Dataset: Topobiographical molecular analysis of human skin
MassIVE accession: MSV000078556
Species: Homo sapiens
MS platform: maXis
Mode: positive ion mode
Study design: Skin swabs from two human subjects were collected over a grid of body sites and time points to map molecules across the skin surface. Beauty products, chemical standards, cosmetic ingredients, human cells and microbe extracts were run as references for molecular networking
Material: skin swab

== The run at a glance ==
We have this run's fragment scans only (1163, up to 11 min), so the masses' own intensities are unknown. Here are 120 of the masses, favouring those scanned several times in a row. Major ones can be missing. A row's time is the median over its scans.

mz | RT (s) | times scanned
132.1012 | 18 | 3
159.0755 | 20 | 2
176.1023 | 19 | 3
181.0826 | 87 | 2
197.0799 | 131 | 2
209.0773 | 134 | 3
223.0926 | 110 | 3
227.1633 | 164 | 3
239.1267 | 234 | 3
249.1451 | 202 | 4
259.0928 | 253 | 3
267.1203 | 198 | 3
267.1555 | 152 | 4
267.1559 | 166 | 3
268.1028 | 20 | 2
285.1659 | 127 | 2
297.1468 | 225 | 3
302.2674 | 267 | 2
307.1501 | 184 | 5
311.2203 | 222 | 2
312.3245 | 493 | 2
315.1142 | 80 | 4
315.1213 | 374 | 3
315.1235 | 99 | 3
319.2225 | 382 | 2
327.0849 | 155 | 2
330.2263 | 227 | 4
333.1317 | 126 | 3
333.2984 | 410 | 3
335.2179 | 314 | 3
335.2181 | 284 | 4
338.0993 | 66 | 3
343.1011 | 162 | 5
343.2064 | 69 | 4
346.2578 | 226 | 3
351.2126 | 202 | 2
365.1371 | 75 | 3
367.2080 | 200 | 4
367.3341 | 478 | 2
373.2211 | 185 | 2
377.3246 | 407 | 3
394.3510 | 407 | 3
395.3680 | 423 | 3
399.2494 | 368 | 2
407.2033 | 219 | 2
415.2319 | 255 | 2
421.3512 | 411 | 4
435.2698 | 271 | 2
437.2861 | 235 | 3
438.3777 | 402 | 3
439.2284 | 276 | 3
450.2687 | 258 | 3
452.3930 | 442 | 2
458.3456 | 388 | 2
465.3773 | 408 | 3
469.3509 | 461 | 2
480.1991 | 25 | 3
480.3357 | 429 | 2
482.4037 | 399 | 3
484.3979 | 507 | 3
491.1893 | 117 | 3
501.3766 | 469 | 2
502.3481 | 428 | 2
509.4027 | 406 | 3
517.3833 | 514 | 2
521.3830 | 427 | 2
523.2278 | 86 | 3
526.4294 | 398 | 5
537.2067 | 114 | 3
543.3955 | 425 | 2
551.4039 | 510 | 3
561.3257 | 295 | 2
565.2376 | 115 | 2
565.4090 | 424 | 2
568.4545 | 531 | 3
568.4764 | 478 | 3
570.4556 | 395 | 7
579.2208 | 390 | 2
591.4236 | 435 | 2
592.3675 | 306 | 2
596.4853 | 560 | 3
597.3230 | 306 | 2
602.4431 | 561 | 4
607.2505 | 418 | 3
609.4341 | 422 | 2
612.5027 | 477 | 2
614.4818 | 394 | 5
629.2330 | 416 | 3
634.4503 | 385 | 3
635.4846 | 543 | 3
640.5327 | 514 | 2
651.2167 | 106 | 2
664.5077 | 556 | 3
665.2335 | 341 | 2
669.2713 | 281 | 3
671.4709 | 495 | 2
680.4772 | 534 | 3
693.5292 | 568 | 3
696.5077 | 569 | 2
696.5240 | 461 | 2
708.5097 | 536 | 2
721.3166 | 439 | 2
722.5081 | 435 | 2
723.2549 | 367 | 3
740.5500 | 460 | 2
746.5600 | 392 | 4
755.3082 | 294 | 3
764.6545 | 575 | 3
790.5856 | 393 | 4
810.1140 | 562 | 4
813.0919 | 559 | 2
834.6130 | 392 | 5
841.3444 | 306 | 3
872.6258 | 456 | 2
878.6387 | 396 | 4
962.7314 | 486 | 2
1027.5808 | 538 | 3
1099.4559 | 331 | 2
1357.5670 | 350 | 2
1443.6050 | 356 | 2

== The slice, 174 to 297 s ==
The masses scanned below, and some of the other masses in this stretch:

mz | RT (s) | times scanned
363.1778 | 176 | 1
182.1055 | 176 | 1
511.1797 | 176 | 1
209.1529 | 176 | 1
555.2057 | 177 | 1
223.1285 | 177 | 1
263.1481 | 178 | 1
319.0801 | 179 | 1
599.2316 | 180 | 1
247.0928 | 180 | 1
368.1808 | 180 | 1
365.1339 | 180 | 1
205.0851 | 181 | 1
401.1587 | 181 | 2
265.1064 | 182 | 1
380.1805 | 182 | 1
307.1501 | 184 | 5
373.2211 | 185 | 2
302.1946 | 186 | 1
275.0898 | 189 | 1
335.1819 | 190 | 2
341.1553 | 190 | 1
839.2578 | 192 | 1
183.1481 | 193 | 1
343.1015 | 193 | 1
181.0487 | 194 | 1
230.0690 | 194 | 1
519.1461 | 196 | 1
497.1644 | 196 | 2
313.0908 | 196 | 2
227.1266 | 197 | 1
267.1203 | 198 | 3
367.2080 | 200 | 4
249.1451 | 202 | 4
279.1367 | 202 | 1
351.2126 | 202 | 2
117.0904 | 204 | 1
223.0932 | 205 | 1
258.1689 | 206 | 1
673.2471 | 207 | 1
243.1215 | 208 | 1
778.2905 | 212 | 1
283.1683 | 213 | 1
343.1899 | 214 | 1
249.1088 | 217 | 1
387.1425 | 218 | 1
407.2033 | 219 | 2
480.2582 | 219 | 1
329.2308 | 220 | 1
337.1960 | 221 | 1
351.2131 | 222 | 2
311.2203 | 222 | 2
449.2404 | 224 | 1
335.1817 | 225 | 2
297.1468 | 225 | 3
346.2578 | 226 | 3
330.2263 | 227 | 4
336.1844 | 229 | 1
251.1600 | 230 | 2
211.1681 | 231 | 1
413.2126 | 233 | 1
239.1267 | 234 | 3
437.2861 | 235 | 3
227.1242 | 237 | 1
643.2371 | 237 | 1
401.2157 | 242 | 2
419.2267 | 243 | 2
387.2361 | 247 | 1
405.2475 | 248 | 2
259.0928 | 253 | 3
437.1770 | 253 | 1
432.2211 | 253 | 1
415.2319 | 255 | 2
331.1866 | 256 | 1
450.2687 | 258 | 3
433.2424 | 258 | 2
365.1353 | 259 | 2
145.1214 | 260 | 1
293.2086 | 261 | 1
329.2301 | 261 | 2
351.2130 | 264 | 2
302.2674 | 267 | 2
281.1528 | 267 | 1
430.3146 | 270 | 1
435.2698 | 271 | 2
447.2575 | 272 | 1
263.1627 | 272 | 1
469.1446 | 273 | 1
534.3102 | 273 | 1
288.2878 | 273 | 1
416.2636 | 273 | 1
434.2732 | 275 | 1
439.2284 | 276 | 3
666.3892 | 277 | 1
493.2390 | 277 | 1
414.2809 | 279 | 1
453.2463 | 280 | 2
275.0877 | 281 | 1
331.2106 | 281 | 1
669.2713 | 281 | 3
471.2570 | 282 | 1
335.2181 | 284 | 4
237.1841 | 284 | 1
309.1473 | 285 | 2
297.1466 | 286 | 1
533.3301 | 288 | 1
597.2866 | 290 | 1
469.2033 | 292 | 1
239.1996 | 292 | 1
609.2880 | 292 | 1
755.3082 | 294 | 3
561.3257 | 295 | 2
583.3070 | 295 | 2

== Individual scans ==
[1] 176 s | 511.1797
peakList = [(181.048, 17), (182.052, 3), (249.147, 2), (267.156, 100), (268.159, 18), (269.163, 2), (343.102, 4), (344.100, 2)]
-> Ion C24H31O12+, likely [M+H]+ of C24H30O12; structure open.
Peak formulas, by exact mass:
  267.156 = C15H23O4+
  181.048 = C9H9O4+

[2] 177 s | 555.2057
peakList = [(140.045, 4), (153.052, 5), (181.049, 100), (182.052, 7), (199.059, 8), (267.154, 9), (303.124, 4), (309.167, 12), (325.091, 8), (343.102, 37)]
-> Ion C26H35O13+, likely [M+H]+ of C26H34O13; structure open. Class: Tannins. This scan alone may not settle the call.
Peak formulas, by exact mass:
  343.102 = C15H19O9+
  325.091 = C15H17O8+
  309.167 = C17H25O5+
  199.059 = C9H11O5+
  181.049 = C9H9O4+
  153.052 = C8H9O3+

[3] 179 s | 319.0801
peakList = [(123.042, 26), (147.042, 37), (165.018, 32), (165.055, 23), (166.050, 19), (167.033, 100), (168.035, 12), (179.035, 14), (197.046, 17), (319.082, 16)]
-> Best ion formula, uncertain: C16H15O7+.
Peak formulas, by exact mass:
  319.082 = precursor
  197.046 = C9H9O5+ (C7H6O2 lost)
  179.035 = C9H7O4+ (C7H8O3 lost)
  167.033 = C8H7O4+ (C8H8O3 lost)
  165.055 = C9H9O3+ (C7H6O4 lost)
  165.018 = C8H5O4+ (C8H10O3 lost)
  147.042 = C9H7O2+ (C7H8O5 lost)
  123.042 = C7H7O2+ (C9H8O5 lost)
Chance of each structure for C16H14O7 [M+H]+:
  Cc1c(O)cc(O)c2c1OC(c1ccc(O)c(O)c1)C(O)C2=O (0.06)
  O=Cc1c(O)cc(O)c2c1OC(c1ccc(O)c(O)c1)C(O)C2 (0.04)
  Cc1c(O)cc2c(c1O)C(=O)C(O)C(c1ccc(O)c(O)c1)O2 (0.04)
  none of these (0.86)

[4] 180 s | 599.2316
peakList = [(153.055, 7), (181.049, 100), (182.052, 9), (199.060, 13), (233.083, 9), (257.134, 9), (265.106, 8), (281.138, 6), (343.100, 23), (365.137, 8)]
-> Best ion formula, uncertain: C28H39O14+. This scan alone may not settle the call.
Peak formulas, by exact mass:
  343.100 = C15H19O9+
  281.138 = C15H21O5+
  265.106 = C14H17O5+
  199.060 = C9H11O5+
  181.049 = C9H9O4+
  153.055 = C8H9O3+
Chance of each structure for C28H38O14 [M+H]+:
  COc1cc(C2OC(c3cc(OC)c(OC4OC(CO)C(O)C(O)C4O)c(OC)c3)C(CO)C2CO)cc(OC)c1O (0.13)
  ligraminol B, COc1cc(C2OC(c3cc(OC)c(O)c(OC)c3)C(COC3OC(CO)C(O)C(O)C3O)C2CO)cc(OC)c1O (0.08)
  none of these (0.79)

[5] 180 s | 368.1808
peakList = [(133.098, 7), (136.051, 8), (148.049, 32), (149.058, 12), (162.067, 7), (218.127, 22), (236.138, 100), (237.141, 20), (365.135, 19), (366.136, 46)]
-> Ion C17H26N3O6+, likely [M+H]+ of C17H25N3O6; structure open. Class: Pyrimidine nucleosides. This scan alone may not settle the call.
Peak formulas, by exact mass:
  236.138 = C12H18N3O2+ (C5H8O4 lost)
  218.127 = C12H16N3O+ (C5H10O5 lost)
  149.058 = C9H9O2+
  148.049 = C7H6N3O+
  136.051 = C6H6N3O+
  133.098 = C5H13N2O2+
Chance of each structure for C17H25N3O6 [M+H]+:
  CCCCCC(O)c1cnc2ccn(C3OC(CO)C(O)C3O)c(=O)n12 (in silico) (0.12)
  none of these (0.88)

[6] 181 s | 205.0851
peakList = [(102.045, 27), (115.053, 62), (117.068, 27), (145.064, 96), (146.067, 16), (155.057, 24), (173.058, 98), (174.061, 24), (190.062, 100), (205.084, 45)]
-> Best ion formula, uncertain: C12H13O3+. May be an in-source fragment.
Peak formulas, by exact mass:
  205.084 = precursor
  173.058 = C11H9O2+ (CH4O lost)
  145.064 = C10H9O+ (C2H4O2 lost)
  117.068 = C9H9+ (C3H4O3 lost)
  115.053 = C9H7+ (C3H6O3 lost)

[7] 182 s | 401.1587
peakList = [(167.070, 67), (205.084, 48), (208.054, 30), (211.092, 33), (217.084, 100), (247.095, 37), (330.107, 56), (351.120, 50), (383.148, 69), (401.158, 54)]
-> Best ion formula, uncertain: C22H25O7+. May be an in-source fragment.
Peak formulas, by exact mass:
  401.158 = precursor
  383.148 = C22H23O6+ (H2O lost)
  351.120 = C21H19O5+
  247.095 = C14H15O4+ (C8H10O3 lost)
  217.084 = C13H13O3+ (C9H12O4 lost)
  205.084 = C12H13O3+ (C10H12O4 lost)
  167.070 = C9H11O3+

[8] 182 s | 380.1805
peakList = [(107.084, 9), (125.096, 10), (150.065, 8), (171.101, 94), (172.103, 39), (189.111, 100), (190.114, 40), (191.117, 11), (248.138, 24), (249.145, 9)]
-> Tentatively CCCCCC(=O)Cc1cnc2ccn(C3OC(CO)C(O)C3O)c(=O)n12 (C18H25N3O6, [M+H]+).
Peak formulas, by exact mass:
  248.138 = C13H18N3O2+ (C5H8O4 lost)
  189.111 = C9H17O4+ (C9H9N3O2 lost)
  171.101 = C9H15O3+
  150.065 = C7H8N3O+
  125.096 = C8H13O+
  107.084 = C8H11+
Chance of each structure for C18H25N3O6 [M+H]+:
  CCCCCC(=O)Cc1cnc2ccn(C3OC(CO)C(O)C3O)c(=O)n12 (0.50)
  none of these (0.50)

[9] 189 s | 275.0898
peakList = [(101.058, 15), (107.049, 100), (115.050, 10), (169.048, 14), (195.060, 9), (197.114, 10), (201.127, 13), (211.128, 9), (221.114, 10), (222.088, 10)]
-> Best ion formula, uncertain: C15H15O5+.
Peak formulas, by exact mass:
  169.048 = C8H9O4+ (C7H6O lost)
  107.049 = C7H7O+ (C8H8O4 lost)
  101.058 = C5H9O2+ (C10H6O3 lost)
Chance of each structure for C15H14O5 [M+H]+:
  phloretin, O=C(CCc1ccc(O)cc1)c1c(O)cc(O)cc1O (0.25)
  none of these (0.75)

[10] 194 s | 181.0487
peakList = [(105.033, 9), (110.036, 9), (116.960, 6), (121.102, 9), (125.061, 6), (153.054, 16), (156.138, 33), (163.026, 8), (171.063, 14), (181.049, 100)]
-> Best ion formula, uncertain: C9H9O4+. May be an in-source fragment.

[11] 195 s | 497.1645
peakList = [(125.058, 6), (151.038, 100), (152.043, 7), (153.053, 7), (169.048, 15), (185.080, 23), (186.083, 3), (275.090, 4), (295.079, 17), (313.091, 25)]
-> Tentatively COc1cc(C(=O)OCC2OC(Oc3cc(OC)c(OC)c(OC)c3)C(O)C(O)C2O)ccc1O or a related isomer (C23H28O12, [M+H]+). Class: Tannins.
Peak formulas, by exact mass:
  313.091 = C14H17O8+ (C9H12O4 lost)
  295.079 = C14H15O7+
  185.080 = C9H13O4+
  169.048 = C8H9O4+
  153.053 = C8H9O3+
  151.038 = C8H7O3+
  125.058 = C7H9O2+

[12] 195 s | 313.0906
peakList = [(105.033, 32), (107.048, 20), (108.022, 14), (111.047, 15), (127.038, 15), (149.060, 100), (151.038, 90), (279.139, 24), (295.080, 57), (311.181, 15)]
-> Best ion formula, uncertain: C14H17O8+.
Peak formulas, by exact mass:
  295.080 = C14H15O7+ (H2O lost)
  151.038 = C8H7O3+ (C6H10O5 lost)
  149.060 = C9H9O2+ (C5H8O6 lost)
  127.038 = C6H7O3+ (C8H10O5 lost)
  107.048 = C7H7O+
  105.033 = C7H5O+

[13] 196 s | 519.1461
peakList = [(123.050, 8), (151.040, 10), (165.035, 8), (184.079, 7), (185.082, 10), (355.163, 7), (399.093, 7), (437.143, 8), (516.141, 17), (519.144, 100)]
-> Comes out with scan 11, and together they fit one molecule, C23H28O12, as [M+H]+ there and [M+Na]+ here. That would make the ion C23H28NaO12+.

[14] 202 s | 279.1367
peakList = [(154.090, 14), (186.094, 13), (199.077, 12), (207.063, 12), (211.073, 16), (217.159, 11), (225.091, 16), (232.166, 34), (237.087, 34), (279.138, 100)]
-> Ion formula C19H19O2+; adduct and structure open. This scan alone may not settle the call.

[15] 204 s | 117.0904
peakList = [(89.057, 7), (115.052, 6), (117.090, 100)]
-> Best ion formula, uncertain: C6H13O2+. This scan alone may not settle the call.

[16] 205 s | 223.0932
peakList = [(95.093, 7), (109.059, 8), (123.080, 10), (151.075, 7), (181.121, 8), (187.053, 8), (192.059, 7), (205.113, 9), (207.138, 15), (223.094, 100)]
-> Best ion formula, uncertain: C10H16NaO4+. This ion alone may not settle the call.

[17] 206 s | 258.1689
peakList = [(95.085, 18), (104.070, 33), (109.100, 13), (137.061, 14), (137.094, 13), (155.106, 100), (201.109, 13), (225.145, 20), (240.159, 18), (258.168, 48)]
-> Best ion formula, uncertain: C13H24NO4+.
Peak formulas, by exact mass:
  258.168 = precursor
  240.159 = C13H22NO3+ (H2O lost)
  155.106 = C9H15O2+ (C4H9NO2 lost)
  137.094 = C9H13O+ (C4H11NO3 lost)
  137.061 = C8H9O2+
  109.100 = C8H13+ (C5H11NO4 lost)
  104.070 = C4H10NO2+ (C9H14O2 lost)
  95.085 = C7H11+ (C6H13NO4 lost)

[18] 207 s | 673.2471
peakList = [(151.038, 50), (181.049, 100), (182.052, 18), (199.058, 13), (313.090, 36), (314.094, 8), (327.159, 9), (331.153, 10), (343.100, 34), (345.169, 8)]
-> Ion C34H41O14+, likely [M+H]+ of C34H40O14; structure open.
Peak formulas, by exact mass:
  343.100 = C15H19O9+
  331.153 = C19H23O5+
  313.090 = C14H17O8+
  199.058 = C9H11O5+
  181.049 = C9H9O4+
  151.038 = C8H7O3+

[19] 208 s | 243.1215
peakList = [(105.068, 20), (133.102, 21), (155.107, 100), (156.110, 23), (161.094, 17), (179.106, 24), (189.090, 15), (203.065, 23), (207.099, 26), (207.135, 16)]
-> Best ion formula, uncertain: C12H19O5+.
Peak formulas, by exact mass:
  207.099 = C12H15O3+ (2 H2O lost)
  189.090 = C12H13O2+ (3 H2O lost)
  179.106 = C11H15O2+ (CH2O2 + H2O lost)
  161.094 = C11H13O+
  155.107 = C9H15O2+ (C3H4O3 lost)
  133.102 = C10H13+ (C2H6O5 lost)
  105.068 = C8H9+ (C4H10O5 lost)

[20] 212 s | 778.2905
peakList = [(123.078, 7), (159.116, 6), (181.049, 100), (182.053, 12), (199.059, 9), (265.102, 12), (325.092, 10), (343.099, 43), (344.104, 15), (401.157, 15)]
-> Best ion formula, uncertain: C37H48NO17+.
Peak formulas, by exact mass:
  401.157 = C22H25O7+
  343.099 = C15H19O9+
  325.092 = C15H17O8+
  265.102 = C21H13+
  199.059 = C9H11O5+
  181.049 = C9H9O4+
  159.116 = C12H15+
  123.078 = C8H11O+

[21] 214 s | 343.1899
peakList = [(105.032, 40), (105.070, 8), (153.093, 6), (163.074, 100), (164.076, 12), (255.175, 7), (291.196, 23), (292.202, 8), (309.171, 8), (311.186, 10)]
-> Best ion formula, uncertain: C21H27O4+.
Peak formulas, by exact mass:
  255.175 = C18H23O+ (C3H4O3 lost)
  163.074 = C10H11O2+ (C11H16O2 lost)
  105.070 = C8H9+
  105.032 = C7H5O+

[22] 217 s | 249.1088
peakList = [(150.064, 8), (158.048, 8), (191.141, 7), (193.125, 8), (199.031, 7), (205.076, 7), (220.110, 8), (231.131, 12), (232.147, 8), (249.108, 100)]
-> Ion formula C12H18NaO4+; adduct and structure open. This ion alone may not settle the call.

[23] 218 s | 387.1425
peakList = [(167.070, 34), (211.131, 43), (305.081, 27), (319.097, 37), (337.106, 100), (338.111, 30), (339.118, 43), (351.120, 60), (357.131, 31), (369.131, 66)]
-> Best ion formula, uncertain: C21H23O7+.
Peak formulas, by exact mass:
  369.131 = C21H21O6+ (H2O lost)
  357.131 = C20H21O6+ (CH2O lost)
  351.120 = C21H19O5+ (2 H2O lost)
  339.118 = C20H19O5+ (CH4O2 lost)
  337.106 = C20H17O5+
  319.097 = C20H15O4+
  305.081 = C19H13O4+
  167.070 = C9H11O3+
Chance of each structure for C21H22O7 [M+H]+:
  COc1cc(C2Oc3c(OC)cc(C=CC=O)cc3C2CO)cc(OC)c1O (0.28)
  none of these (0.72)

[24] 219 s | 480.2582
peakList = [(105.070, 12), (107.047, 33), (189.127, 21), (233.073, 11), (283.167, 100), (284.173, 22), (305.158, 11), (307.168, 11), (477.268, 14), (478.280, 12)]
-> Tentatively OCC1OC(OC(CCCCc2ccc(O)cc2)CCc2ccc(O)cc2)C(O)C(O)C1O or a related isomer (C25H34O8, [M+NH4]+).
Peak formulas, by exact mass:
  305.158 = C14H25O7+ (C11H13NO lost)
  283.167 = C19H23O2+ (C6H15NO6 lost)
  189.127 = C13H17O+
  107.047 = C7H7O+
  105.070 = C8H9+
Chance of each structure for C25H34O8 [M+NH4]+:
  OCC1OC(OC(CCCCc2ccc(O)cc2)CCc2ccc(O)cc2)C(O)C(O)C1O (0.25)
  OCC1OC(Oc2ccc(CCCCC(O)CCc3ccc(O)cc3)cc2)C(O)C(O)C1O (0.04)
  none of these (0.71)

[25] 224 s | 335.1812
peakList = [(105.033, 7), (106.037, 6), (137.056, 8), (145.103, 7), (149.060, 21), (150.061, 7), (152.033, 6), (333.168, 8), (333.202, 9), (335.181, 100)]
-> Best ion formula, uncertain: C17H28NaO5+. This ion alone may not settle the call.

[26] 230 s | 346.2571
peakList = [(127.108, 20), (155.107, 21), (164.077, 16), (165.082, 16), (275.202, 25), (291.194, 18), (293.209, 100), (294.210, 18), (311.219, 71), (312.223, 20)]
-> Best ion formula, uncertain: C18H36NO5+. This scan alone may not settle the call.
Peak formulas, by exact mass:
  311.219 = C18H31O4+ (H2O + NH3 lost)
  293.209 = C18H29O3+ (2 H2O + NH3 lost)
  275.202 = C18H27O2+
  155.107 = C9H15O2+ (C9H21NO3 lost)

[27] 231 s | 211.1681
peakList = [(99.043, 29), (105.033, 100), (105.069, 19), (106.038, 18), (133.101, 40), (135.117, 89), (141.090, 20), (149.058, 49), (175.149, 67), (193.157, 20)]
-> Best ion formula, uncertain: C13H23O2+.

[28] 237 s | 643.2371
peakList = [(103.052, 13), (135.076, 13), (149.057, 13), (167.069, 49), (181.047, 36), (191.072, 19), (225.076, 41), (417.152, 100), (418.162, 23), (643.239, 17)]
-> Best ion formula, uncertain: C33H39O13+.
Peak formulas, by exact mass:
  643.239 = precursor
  417.152 = C22H25O8+
  225.076 = C11H13O5+
  181.047 = C9H9O4+
  167.069 = C9H11O3+
  149.057 = C9H9O2+
  103.052 = C8H7+

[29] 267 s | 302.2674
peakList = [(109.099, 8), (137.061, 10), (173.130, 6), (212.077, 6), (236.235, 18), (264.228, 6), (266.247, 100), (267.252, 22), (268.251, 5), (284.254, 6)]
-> Best ion formula, uncertain: C17H36NO3+.
Peak formulas, by exact mass:
  284.254 = C17H34NO2+ (H2O lost)
  266.247 = C17H32NO+ (2 H2O lost)
  236.235 = C16H30N+
  109.099 = C8H13+

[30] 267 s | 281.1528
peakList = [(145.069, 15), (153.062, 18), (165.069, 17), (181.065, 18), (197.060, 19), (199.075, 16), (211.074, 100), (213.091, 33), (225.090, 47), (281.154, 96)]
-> Best ion formula, uncertain: C19H21O2+.
Peak formulas, by exact mass:
  225.090 = C15H13O2+ (C4H8 lost)
  213.091 = C14H13O2+ (C5H8 lost)
  211.074 = C14H11O2+ (C5H10 lost)
  199.075 = C13H11O2+ (C6H10 lost)
  197.060 = C13H9O2+ (C6H12 lost)
  181.065 = C13H9O+ (C6H12O lost)
  165.069 = C13H9+ (C6H12O2 lost)
Chance of each structure for C19H20O2 [M+H]+:
  4-O-Methylhonokiol, C=CCc1ccc(O)c(-c2ccc(OC)c(CC=C)c2)c1 (0.24)
  2-(4-methoxy-3-prop-2-enylphenyl)-6-prop-2-enylphenol, C=CCc1cc(-c2cccc(CC=C)c2O)ccc1OC (0.05)
  4-(4-methoxy-3-prop-2-enylphenyl)-2-prop-2-enylphenol, C=CCc1cc(-c2ccc(OC)c(CC=C)c2)ccc1O (0.05)
  none of these (0.66)

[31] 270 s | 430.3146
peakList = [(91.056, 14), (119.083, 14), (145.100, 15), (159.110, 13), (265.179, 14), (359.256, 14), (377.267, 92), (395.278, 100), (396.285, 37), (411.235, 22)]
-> Best ion formula, uncertain: C23H44NO6+.
Peak formulas, by exact mass:
  395.278 = C23H39O5+ (H2O + NH3 lost)
  377.267 = C23H37O4+ (2 H2O + NH3 lost)
  359.256 = C23H35O3+
  145.100 = C11H13+
  119.083 = C9H11+

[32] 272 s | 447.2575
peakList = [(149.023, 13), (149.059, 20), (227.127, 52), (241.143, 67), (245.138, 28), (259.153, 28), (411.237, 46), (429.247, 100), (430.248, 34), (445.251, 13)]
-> Best ion formula, uncertain: C22H39O9+.
Peak formulas, by exact mass:
  429.247 = C22H37O8+ (H2O lost)
  411.237 = C22H35O7+ (2 H2O lost)
  259.153 = C13H23O5+ (C9H16O4 lost)
  245.138 = C12H21O5+
  241.143 = C13H21O4+
  227.127 = C12H19O4+
  149.059 = C9H9O2+
  149.023 = C8H5O3+

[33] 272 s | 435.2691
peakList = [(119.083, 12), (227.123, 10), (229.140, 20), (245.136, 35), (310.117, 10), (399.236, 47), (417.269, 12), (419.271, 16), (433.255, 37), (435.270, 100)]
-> Best ion formula, uncertain: C23H40NaO6+. This ion alone may not settle the call.

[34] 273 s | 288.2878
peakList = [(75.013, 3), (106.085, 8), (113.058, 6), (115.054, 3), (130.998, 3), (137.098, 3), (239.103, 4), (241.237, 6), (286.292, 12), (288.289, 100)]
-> Best ion formula, uncertain: C17H38NO2+. This scan alone may not settle the call.

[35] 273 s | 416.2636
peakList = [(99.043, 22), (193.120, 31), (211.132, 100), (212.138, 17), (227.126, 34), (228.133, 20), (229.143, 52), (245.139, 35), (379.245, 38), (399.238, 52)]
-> Best ion formula, uncertain: C21H38NO7+. This ion alone may not settle the call.
Peak formulas, by exact mass:
  399.238 = C21H35O7+ (NH3 lost)
  245.139 = C12H21O5+ (C9H17NO2 lost)
  229.143 = C12H21O4+ (C9H17NO3 lost)
  227.126 = C12H19O4+ (C9H19NO3 lost)
  211.132 = C12H19O3+
  193.120 = C12H17O2+
  99.043 = C5H7O2+

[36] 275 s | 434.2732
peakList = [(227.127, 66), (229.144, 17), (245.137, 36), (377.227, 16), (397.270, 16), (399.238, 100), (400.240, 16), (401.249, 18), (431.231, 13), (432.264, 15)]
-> Best ion formula, uncertain: C21H40NO8+. This scan alone may not settle the call.

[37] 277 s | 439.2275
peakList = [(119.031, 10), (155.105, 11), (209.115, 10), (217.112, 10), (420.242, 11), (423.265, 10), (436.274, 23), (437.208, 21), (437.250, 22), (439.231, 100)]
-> Best ion formula, uncertain: C21H36NaO8+. This ion alone may not settle the call.

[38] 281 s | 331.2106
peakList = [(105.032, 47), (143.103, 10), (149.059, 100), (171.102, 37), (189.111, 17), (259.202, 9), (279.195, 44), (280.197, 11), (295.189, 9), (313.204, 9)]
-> Best ion formula, uncertain: C17H31O6+. This scan alone may not settle the call.
Peak formulas, by exact mass:
  295.189 = C17H27O4+ (2 H2O lost)
  189.111 = C9H17O4+ (C8H14O2 lost)
  171.102 = C9H15O3+ (C8H16O3 lost)
  149.059 = C9H9O2+
  105.032 = C7H5O+

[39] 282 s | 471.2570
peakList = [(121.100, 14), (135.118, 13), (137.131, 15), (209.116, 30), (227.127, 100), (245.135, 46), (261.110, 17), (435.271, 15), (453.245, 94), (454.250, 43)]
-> Best ion formula, uncertain: C24H39O9+.
Peak formulas, by exact mass:
  453.245 = C24H37O8+ (H2O lost)
  245.135 = C12H21O5+
  227.127 = C12H19O4+
  209.116 = C12H17O3+
  137.131 = C10H17+
  135.118 = C10H15+
  121.100 = C9H13+

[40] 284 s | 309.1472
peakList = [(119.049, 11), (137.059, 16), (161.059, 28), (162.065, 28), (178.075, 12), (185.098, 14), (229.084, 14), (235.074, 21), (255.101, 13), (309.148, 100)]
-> Best ion formula, uncertain: C20H21O3+. This scan alone may not settle the call.
Peak formulas, by exact mass:
  309.148 = precursor
  255.101 = C16H15O3+ (C4H6 lost)
  235.074 = C16H11O2+ (C4H10O lost)
  229.084 = C14H13O3+ (C6H8 lost)
  161.059 = C10H9O2+ (C10H12O lost)
  137.059 = C8H9O2+ (C12H12O lost)
  119.049 = C8H7O+ (C12H14O2 lost)

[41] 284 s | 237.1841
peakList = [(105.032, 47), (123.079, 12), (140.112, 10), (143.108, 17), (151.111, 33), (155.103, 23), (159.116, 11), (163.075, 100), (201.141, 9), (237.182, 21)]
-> Best ion formula, uncertain: C15H25O2+.

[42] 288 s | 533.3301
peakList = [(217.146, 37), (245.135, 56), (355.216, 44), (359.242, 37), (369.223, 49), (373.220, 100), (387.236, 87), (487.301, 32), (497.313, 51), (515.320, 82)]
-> Ion C27H49O10+, likely [M+H]+ of C27H48O10; structure open. This scan alone may not settle the call.
Peak formulas, by exact mass:
  515.320 = C27H47O9+ (H2O lost)
  497.313 = C27H45O8+ (2 H2O lost)
  387.236 = C20H35O7+ (C7H14O3 lost)
  373.220 = C19H33O7+ (C8H16O3 lost)
  369.223 = C20H33O6+ (C7H16O4 lost)
  359.242 = C19H35O6+ (C8H14O4 lost)
  245.135 = C12H21O5+

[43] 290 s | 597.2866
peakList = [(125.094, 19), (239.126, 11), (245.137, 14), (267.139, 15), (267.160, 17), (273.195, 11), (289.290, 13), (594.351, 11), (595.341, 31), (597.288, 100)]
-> Ion formula C28H46NaO12+; adduct and structure open. Class: Glycerolipids. This ion alone may not settle the call.
Peak formulas, by exact mass:
  597.288 = precursor
  289.290 = C21H37+
  267.160 = C15H23O4+
  267.139 = C18H19O2+

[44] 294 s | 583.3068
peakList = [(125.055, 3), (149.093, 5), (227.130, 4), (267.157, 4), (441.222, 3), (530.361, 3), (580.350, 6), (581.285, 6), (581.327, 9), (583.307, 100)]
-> Ion formula C28H48NaO11+; adduct and structure open. This ion alone may not settle the call.

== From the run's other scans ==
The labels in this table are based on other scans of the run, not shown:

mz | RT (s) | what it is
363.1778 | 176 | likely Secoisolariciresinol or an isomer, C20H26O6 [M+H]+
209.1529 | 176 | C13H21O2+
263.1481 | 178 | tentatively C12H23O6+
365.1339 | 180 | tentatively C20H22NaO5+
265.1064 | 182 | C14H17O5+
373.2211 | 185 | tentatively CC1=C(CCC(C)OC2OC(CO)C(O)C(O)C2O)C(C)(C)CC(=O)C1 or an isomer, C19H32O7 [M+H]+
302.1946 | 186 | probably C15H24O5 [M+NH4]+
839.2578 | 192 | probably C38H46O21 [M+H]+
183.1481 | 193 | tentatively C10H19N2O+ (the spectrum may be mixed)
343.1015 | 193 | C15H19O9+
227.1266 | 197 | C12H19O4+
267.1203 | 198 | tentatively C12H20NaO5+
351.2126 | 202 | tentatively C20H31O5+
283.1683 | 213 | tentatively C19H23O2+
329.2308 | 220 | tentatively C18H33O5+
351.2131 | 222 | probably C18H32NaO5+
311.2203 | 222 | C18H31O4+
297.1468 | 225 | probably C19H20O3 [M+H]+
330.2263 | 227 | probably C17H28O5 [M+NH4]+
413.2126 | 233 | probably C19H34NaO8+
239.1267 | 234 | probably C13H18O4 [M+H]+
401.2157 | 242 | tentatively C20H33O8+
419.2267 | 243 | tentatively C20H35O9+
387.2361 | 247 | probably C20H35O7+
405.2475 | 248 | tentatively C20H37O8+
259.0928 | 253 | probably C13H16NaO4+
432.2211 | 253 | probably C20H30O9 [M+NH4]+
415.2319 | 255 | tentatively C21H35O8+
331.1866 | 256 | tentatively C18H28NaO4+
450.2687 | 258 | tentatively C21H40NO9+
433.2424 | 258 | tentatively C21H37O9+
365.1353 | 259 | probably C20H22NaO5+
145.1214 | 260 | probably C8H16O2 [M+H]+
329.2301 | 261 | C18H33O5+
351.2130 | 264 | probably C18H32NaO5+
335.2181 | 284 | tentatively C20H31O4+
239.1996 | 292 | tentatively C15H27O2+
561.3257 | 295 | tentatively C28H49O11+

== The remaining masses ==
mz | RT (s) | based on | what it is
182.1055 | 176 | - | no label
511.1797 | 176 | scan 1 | probably C24H30O12 [M+H]+
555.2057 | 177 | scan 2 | probably C26H34O13 [M+H]+
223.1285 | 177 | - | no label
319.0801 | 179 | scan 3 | tentatively C16H15O7+
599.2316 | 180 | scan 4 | tentatively C28H39O14+
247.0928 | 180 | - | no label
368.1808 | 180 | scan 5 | probably C17H25N3O6 [M+H]+
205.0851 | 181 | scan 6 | tentatively C12H13O3+
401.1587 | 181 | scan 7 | tentatively C22H25O7+
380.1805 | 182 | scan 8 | tentatively CCCCCC(=O)Cc1cnc2ccn(C3OC(CO)C(O)C3O)c(=O)n12, C18H25N3O6 [M+H]+
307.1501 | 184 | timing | probably [M+Na]+ of the molecule that gives 302.1946 (C15H24O5)
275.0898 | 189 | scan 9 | tentatively C15H15O5+
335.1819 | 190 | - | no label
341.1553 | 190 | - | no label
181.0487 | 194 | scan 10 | tentatively C9H9O4+
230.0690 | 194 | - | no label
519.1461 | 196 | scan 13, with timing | probably [M+Na]+ of the molecule that gives 497.1644 (C23H28O12)
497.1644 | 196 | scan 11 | tentatively COc1cc(C(=O)OCC2OC(Oc3cc(OC)c(OC)c(OC)c3)C(O)C(O)C2O)ccc1O or an isomer, C23H28O12 [M+H]+
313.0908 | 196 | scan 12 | tentatively C14H17O8+
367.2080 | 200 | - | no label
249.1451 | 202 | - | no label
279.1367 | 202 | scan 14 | probably C19H19O2+
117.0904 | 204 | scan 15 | tentatively C6H13O2+
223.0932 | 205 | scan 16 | tentatively C10H16NaO4+
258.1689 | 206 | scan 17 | tentatively C13H24NO4+
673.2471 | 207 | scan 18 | probably C34H40O14 [M+H]+
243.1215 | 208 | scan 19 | tentatively C12H19O5+
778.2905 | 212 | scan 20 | tentatively C37H48NO17+
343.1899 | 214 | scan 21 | tentatively C21H27O4+
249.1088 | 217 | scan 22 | probably C12H18NaO4+
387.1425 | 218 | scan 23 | tentatively C21H23O7+
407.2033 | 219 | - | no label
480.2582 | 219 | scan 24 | tentatively OCC1OC(OC(CCCCc2ccc(O)cc2)CCc2ccc(O)cc2)C(O)C(O)C1O or an isomer, C25H34O8 [M+NH4]+
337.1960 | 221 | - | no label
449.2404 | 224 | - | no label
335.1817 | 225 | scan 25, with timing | probably [M+Na]+ of the molecule that gives 330.2263 (C17H28O5)
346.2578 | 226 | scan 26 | tentatively C18H36NO5+
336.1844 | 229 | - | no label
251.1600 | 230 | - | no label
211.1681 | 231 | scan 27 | tentatively C13H23O2+
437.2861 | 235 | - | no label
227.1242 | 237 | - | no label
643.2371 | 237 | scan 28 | tentatively C33H39O13+
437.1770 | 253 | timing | probably [M+Na]+ of the molecule that gives 432.2211 (C20H30O9)
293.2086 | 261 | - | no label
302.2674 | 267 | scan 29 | tentatively C17H36NO3+
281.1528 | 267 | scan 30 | tentatively C19H21O2+
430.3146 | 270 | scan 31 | tentatively C23H44NO6+
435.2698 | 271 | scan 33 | tentatively C23H40NaO6+
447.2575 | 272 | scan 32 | tentatively C22H39O9+
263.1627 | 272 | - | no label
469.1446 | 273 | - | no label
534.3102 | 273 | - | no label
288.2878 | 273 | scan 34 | tentatively C17H38NO2+
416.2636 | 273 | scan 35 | tentatively C21H38NO7+
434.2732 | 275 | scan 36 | tentatively C21H40NO8+
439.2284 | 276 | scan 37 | tentatively C21H36NaO8+
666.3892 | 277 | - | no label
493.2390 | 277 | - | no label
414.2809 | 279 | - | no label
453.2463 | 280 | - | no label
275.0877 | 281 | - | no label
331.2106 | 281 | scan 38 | tentatively C17H31O6+
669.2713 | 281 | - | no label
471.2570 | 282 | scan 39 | tentatively C24H39O9+
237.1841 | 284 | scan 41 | tentatively C15H25O2+
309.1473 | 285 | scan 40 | tentatively C20H21O3+
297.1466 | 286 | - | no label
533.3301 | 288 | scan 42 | probably C27H48O10 [M+H]+
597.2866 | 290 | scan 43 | probably C28H46NaO12+
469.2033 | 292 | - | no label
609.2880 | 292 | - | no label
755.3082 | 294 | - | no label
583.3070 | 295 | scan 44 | probably C28H48NaO11+

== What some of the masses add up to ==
- At 186 s, 2 masses probably come from one molecule, C15H24O5: 302.1946 [M+NH4]+ and 307.1501 [M+Na]+.
- At 196 s, 2 masses probably come from one molecule, tentatively COc1cc(C(=O)OCC2OC(Oc3cc(OC)c(OC)c(OC)c3)C(O)C(O)C2O)ccc1O or an isomer (C23H28O12): 497.1644 [M+H]+ and 519.1461 [M+Na]+.
- At 227 s, 2 masses probably come from one molecule, C17H28O5: 330.2263 [M+NH4]+ and 335.1817 [M+Na]+.
- At 253 s, 2 masses probably come from one molecule, C20H30O9: 432.2211 [M+NH4]+ and 437.1770 [M+Na]+.